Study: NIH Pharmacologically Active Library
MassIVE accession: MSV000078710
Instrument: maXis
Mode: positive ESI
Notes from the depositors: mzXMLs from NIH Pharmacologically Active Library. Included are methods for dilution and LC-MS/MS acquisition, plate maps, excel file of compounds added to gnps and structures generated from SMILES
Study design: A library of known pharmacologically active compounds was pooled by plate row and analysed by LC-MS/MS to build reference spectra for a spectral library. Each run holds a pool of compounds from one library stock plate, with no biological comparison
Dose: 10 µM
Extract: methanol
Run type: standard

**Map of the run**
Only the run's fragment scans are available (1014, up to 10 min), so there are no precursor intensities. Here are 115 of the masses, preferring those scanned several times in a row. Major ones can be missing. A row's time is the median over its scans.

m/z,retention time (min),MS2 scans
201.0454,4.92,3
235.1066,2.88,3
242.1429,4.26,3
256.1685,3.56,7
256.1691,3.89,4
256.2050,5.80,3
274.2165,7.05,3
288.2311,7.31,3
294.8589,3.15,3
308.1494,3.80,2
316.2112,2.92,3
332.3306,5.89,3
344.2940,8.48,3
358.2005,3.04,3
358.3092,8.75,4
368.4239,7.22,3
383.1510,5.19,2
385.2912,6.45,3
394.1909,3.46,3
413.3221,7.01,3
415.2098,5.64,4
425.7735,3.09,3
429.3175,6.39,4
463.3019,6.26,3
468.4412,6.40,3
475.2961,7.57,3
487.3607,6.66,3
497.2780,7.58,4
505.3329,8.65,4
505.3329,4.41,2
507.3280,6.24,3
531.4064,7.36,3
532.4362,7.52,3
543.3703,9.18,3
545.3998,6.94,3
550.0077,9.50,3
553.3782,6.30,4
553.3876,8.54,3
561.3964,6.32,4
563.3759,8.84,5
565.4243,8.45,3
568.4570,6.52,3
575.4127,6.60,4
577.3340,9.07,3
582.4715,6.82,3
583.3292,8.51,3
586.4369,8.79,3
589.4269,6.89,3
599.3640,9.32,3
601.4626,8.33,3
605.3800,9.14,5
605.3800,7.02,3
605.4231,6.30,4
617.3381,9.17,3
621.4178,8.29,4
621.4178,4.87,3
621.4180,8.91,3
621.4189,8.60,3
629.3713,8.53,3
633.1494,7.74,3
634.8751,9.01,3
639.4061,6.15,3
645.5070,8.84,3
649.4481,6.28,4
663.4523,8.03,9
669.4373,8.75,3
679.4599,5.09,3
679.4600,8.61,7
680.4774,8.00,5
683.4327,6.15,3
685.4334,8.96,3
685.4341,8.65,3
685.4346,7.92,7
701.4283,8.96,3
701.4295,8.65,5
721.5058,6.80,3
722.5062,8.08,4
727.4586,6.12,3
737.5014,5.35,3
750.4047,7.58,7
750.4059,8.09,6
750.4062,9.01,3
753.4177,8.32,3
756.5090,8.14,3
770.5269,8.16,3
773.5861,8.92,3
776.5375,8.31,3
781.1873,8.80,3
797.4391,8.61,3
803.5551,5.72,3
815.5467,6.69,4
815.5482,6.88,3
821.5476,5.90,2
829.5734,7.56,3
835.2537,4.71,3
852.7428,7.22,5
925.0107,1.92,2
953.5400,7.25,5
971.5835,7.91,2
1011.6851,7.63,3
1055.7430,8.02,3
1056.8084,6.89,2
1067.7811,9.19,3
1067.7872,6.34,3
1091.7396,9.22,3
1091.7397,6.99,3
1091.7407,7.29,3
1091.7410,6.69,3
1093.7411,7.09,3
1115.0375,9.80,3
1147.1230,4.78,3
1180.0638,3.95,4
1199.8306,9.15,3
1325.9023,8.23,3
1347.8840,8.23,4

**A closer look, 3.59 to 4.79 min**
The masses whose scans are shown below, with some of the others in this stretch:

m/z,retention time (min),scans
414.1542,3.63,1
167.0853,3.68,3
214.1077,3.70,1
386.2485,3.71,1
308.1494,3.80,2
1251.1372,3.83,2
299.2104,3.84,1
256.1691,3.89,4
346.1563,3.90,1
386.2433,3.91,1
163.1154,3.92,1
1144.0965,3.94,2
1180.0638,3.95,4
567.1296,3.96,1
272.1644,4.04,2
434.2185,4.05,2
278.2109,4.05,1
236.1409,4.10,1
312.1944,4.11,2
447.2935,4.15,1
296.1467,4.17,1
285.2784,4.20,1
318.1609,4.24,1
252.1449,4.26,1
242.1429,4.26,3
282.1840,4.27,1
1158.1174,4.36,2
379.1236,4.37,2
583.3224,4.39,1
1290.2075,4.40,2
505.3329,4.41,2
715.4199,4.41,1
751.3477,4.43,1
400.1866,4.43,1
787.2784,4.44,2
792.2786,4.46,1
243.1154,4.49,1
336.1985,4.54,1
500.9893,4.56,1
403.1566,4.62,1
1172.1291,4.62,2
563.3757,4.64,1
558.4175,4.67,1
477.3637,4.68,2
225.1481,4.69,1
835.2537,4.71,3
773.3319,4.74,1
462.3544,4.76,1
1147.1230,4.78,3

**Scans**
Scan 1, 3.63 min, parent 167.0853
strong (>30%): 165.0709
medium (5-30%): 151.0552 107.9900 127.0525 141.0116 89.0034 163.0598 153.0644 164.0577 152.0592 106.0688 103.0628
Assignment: The ion is C13H11+. May be an in-source fragment.

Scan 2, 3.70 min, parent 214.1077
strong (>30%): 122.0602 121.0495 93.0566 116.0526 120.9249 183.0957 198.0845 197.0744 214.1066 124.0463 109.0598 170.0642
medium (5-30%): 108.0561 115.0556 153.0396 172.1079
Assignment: Likely phenazopyridine, N=c1ccc(N=Nc2ccccc2)c(N)[nH]1 (C11H11N5, [M+H]+).

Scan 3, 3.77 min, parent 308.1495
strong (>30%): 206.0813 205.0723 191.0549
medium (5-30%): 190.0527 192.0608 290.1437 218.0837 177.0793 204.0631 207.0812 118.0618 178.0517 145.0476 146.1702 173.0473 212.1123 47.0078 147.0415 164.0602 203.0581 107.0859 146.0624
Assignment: Likely Foliosidine, COc1cc(=O)n(C)c2c(OCC(O)C(C)(C)O)cccc12 (C16H21NO5, [M+H]+). Estimated probability 0.83. Class: Quinolines and derivatives.
Structure candidates for C16H21NO5 [M+H]+, most likely first: 83% Foliosidine, COc1cc(=O)n(C)c2c(OCC(O)C(C)(C)O)cccc12; 17% not listed
Peaks: 207.0812: C15H11O+; 206.0813: C11H12NO3+; 204.0631: C11H10NO3+; 145.0476: C6H9O4+; 107.0859: C8H11+

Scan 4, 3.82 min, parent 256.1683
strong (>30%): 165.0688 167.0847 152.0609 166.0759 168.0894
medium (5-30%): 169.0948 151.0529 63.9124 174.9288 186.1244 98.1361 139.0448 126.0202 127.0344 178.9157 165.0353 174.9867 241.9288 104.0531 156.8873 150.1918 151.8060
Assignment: The ion is C17H22NO+. This scan alone may not settle the call. Some main peaks are unassigned, so the spectrum may be mixed.

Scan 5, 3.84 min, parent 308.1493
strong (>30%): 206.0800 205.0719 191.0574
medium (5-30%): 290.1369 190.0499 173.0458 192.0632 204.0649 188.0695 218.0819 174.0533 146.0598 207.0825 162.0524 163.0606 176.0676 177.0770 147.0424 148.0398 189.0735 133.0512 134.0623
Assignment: [M+H]+ of C16H21NO5; a weak lead is Foliosidine, COc1cc(=O)n(C)c2c(OCC(O)C(C)(C)O)cccc12 or something close to it. Estimated probability 0.65.
Structure candidates for C16H21NO5 [M+H]+, most likely first: 41% Foliosidine, COc1cc(=O)n(C)c2c(OCC(O)C(C)(C)O)cccc12; 59% not listed
Peaks: 290.1369: C16H20NO4+ loss of H2O; 218.0819: C12H12NO3+ loss of C4H10O2; 206.0800: C11H12NO3+; 204.0649: C11H10NO3+; 190.0499: C10H8NO3+; 188.0695: C11H10NO2+; 177.0770: C7H13O5+; 174.0533: C10H8NO2+; 173.0458: C7H9O5+; 163.0606: C6H11O5+; 148.0398: C8H6NO2+; 147.0424: C9H7O2+; 146.0598: C9H8NO+

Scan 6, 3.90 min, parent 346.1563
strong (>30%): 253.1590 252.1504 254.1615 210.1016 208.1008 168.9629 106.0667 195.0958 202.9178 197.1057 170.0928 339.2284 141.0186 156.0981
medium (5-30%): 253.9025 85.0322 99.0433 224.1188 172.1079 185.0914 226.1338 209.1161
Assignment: Likely CCS(=O)(=O)Nc1cccc(C(=C2CCCCC2)c2c[nH]cn2)c1 (C18H23N3O2S, [M+H]+). Estimated probability 0.82.
Structure candidates for C18H23N3O2S [M+H]+, most likely first: 82% CCS(=O)(=O)Nc1cccc(C(=C2CCCCC2)c2c[nH]cn2)c1; 18% not listed
Peaks: 254.1615: C16H20N3+ loss of C2H4O2S; 226.1338: C14H16N3+; 210.1016: C13H12N3+; 197.1057: C13H13N2+; 195.0958: C10H15N2S+; 172.1079: C7H14N3O2+; 170.0928: C7H12N3O2+; 99.0433: C5H7O2+

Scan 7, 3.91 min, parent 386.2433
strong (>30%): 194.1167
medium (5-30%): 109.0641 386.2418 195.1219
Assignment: Best structure, with high confidence: COc1ccccc1N1CCN(CCN2C(=O)CC3(CCCC3)CC2=O)CC1 (C22H31N3O3, [M+H]+). Estimated probability 0.97.
Structure candidates for C22H31N3O3 [M+H]+, most likely first: 97% COc1ccccc1N1CCN(CCN2C(=O)CC3(CCCC3)CC2=O)CC1; 3% not listed
Peaks: 386.2418: precursor; 194.1167: C11H16NO2+; 109.0641: C7H9O+

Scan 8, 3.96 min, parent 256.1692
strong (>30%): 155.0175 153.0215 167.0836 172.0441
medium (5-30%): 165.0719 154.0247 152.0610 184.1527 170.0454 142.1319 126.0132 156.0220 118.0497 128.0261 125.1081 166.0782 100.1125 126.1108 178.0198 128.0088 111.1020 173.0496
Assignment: Ion formula probably C17H22NO+. This scan alone may not settle the call. Some main peaks are unassigned, so the spectrum may be mixed.

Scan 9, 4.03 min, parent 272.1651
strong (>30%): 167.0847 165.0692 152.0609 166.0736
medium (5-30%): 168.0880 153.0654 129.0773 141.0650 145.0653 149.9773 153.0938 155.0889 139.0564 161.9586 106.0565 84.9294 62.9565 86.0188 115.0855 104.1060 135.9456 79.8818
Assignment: The ion is C17H22NO2+. This scan alone may not settle the call. Estimated probability 0.94.
Peaks: 167.0847: C13H11+; 145.0653: C10H9O+; 104.1060: C5H14NO+

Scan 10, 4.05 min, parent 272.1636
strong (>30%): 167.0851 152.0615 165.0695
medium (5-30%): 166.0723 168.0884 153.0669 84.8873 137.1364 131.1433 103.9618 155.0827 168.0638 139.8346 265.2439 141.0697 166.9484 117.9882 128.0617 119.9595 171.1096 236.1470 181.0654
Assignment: The ion is C17H22NO2+. Some main peaks are unassigned, so the spectrum may be mixed.

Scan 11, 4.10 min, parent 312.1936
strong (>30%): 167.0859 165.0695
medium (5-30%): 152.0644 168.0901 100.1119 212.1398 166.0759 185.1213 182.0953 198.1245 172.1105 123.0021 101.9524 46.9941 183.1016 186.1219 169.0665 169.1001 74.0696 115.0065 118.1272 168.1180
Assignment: Tentatively Adiphenine, CCN(CC)CCOC(=O)C(c1ccccc1)c1ccccc1 (C20H25NO2, [M+H]+). Estimated probability 0.58.
Structure candidates for C20H25NO2 [M+H]+, most likely first: 58% Adiphenine, CCN(CC)CCOC(=O)C(c1ccccc1)c1ccccc1; 42% not listed
Peaks: 182.0953: C13H12N+; 172.1105: C12H14N+; 169.1001: C13H13+; 167.0859: C13H11+; 165.0695: C13H9+; 100.1119: C6H14N+

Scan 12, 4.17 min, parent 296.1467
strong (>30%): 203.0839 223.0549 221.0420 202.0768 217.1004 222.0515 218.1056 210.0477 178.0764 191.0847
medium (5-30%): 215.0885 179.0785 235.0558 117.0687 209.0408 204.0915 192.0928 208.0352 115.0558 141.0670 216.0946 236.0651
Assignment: The ion is C19H22NS+. Estimated probability 1.00.
Peaks: 223.0549: C15H11S+ loss of C4H11N; 217.1004: C17H13+; 215.0885: C14H15S+ loss of C5H7N; 209.0408: C14H9S+ loss of C5H13N; 203.0839: C16H11+; 191.0847: C15H11+; 117.0687: C9H9+

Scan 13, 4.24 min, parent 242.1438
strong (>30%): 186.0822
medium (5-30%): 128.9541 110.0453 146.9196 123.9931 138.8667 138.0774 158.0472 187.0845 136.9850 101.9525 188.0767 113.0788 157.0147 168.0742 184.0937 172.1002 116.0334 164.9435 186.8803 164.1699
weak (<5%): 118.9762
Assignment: Likely Terbutryn, CCNc1nc(NC(C)(C)C)nc(SC)n1 (C10H19N5S, [M+H]+). Some main peaks are unassigned, so the spectrum may be mixed.

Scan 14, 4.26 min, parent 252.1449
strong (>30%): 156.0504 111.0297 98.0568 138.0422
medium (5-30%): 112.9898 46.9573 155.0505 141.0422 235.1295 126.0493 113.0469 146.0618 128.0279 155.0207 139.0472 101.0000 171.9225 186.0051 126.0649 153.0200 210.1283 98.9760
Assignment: Best structure, with high confidence: Nc1nc(N)c(N=O)c(OCC2CCCCC2)n1 (C11H17N5O2, [M+H]+). Some main peaks are unassigned, so the spectrum may be mixed.

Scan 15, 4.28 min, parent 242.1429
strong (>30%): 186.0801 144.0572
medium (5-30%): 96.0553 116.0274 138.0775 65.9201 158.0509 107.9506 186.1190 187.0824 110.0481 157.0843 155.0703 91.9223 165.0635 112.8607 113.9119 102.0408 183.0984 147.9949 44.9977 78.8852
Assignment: Tentatively Terbutryn, CCNc1nc(NC(C)(C)C)nc(SC)n1 (C10H19N5S, [M+H]+). Estimated probability 0.58.
Structure candidates for C10H19N5S [M+H]+, most likely first: 58% Terbutryn, CCNc1nc(NC(C)(C)C)nc(SC)n1; 42% not listed
Peaks: 186.0801: C6H12N5S+ loss of C4H8; 144.0572: C5H10N3S+ loss of C5H10N2; 138.0775: C5H8N5+; 116.0274: C3H6N3S+; 96.0553: C4H6N3+

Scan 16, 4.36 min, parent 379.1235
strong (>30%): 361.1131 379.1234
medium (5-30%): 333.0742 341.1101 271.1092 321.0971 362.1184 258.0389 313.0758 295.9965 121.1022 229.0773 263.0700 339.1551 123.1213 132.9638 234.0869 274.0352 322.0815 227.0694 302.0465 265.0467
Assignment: Tentatively mefloquine, OC(c1cc(C(F)(F)F)nc2c(C(F)(F)F)cccc12)C1CCCCN1 (C17H16F6N2O, [M+H]+). Estimated probability 0.58.
Structure candidates for C17H16F6N2O [M+H]+, most likely first: 58% mefloquine, OC(c1cc(C(F)(F)F)nc2c(C(F)(F)F)cccc12)C1CCCCN1; 42% not listed
Peaks: 379.1234: precursor; 361.1131: C17H15F6N2+ loss of H2O; 265.0467: C12H7F6+; 234.0869: C11H12F4N+; 229.0773: C8H10F5N2+; 227.0694: C12H10F3O+

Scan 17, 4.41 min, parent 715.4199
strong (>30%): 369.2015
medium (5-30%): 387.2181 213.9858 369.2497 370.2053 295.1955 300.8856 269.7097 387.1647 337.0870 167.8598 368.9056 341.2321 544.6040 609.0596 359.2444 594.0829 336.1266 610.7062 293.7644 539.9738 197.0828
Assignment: Ion formula probably C42H60NaO8+. This scan alone may not settle the call. Estimated probability 0.79.
Peaks: 387.2181: C23H31O5+; 369.2497: C17H37O8+; 359.2444: C19H35O6+

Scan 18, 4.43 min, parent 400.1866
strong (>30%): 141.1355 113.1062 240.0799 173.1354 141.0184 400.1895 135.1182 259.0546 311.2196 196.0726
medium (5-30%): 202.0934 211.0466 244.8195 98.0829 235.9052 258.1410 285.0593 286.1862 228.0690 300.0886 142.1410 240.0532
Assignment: The ion is C22H30N3S2+. Some main peaks are unassigned, so the spectrum may be mixed.

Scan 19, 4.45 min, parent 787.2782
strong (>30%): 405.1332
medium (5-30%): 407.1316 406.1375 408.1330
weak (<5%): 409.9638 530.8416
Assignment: Ion formula probably C44H46Cl2N4NaO4+. This ion alone may not settle the call. Estimated probability 0.62.

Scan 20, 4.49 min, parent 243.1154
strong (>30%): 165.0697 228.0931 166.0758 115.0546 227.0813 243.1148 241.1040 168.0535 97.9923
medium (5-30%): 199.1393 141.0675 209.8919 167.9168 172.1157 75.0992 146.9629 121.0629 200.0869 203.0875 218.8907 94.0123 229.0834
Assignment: Ion formula probably C19H15+. This scan alone may not settle the call. Some main peaks are unassigned, so the spectrum may be mixed.

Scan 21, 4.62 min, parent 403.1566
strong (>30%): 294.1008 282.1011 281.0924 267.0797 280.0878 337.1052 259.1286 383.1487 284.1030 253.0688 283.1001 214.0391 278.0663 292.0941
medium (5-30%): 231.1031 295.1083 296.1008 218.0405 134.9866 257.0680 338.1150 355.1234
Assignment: Ion formula probably C22H25ClFN2O2+. Estimated probability 0.58.
Structure candidates for C22H24ClFN2O2 [M+H]+, most likely first: 38% CCOC(=O)N1CCC(C2(F)c3ccc(Cl)cc3CCc3cccnc32)CC1; 62% not listed
Peaks: 383.1487: C22H24ClN2O2+ loss of HF; 337.1052: C20H18ClN2O+; 294.1008: C19H17ClN+; 282.1011: C18H17ClN+; 267.0797: C17H12FO2+; 214.0391: C13H9ClN+

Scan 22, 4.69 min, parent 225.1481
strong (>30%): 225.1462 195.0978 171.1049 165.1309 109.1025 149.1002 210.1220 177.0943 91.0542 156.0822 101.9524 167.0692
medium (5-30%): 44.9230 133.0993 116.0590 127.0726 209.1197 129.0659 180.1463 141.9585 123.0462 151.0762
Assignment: Ion formula probably C13H21O3+. This scan alone may not settle the call. Some main peaks are unassigned, so the spectrum may be mixed.

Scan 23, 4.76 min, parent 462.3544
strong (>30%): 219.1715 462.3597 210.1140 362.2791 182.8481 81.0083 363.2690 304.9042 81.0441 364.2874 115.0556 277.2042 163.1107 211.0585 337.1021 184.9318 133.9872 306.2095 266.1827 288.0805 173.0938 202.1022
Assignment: Ion formula probably C28H48NO4+. This scan alone may not settle the call. Some main peaks are unassigned, so the spectrum may be mixed.

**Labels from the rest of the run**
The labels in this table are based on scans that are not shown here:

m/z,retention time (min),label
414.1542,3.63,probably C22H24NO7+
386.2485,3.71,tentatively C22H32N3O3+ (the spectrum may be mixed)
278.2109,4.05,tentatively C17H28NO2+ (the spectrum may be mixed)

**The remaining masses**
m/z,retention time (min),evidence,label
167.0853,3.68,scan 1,probably C13H11+
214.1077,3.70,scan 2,"likely phenazopyridine, C11H11N5 [M+H]+"
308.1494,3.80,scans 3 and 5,"likely Foliosidine, C16H21NO5 [M+H]+"
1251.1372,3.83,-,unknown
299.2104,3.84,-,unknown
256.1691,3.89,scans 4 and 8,probably C17H22NO+ (the spectrum may be mixed)
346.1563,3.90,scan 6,"likely CCS(=O)(=O)Nc1cccc(C(=C2CCCCC2)c2c[nH]cn2)c1, C18H23N3O2S [M+H]+"
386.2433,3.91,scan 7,"COc1ccccc1N1CCN(CCN2C(=O)CC3(CCCC3)CC2=O)CC1, C22H31N3O3 [M+H]+"
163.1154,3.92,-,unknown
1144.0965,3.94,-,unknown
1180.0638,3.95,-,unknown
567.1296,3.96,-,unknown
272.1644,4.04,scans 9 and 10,probably C17H22NO2+
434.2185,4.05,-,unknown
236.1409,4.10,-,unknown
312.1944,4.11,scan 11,"tentatively Adiphenine, C20H25NO2 [M+H]+"
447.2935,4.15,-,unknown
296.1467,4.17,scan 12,C19H22NS+
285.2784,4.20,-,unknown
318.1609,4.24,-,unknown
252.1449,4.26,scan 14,"likely Nc1nc(N)c(N=O)c(OCC2CCCCC2)n1, C11H17N5O2 [M+H]+ (the spectrum may be mixed)"
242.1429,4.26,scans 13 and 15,"likely Terbutryn, C10H19N5S [M+H]+ (the spectrum may be mixed)"
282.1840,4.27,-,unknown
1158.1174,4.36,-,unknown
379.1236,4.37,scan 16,"tentatively mefloquine, C17H16F6N2O [M+H]+"
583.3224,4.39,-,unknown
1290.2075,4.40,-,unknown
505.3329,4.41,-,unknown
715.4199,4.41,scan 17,tentatively C42H60NaO8+
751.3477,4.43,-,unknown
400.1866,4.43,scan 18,probably C22H30N3S2+ (the spectrum may be mixed)
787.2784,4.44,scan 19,tentatively C44H46Cl2N4NaO4+
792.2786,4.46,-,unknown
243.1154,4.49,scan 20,tentatively C19H15+ (the spectrum may be mixed)
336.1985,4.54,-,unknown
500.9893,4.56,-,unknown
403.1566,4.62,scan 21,tentatively C22H25ClFN2O2+
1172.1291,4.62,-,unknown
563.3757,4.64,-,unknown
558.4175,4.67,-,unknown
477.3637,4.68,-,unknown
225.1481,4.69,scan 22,tentatively C13H21O3+ (the spectrum may be mixed)
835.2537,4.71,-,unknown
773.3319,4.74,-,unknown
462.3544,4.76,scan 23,tentatively C28H48NO4+ (the spectrum may be mixed)
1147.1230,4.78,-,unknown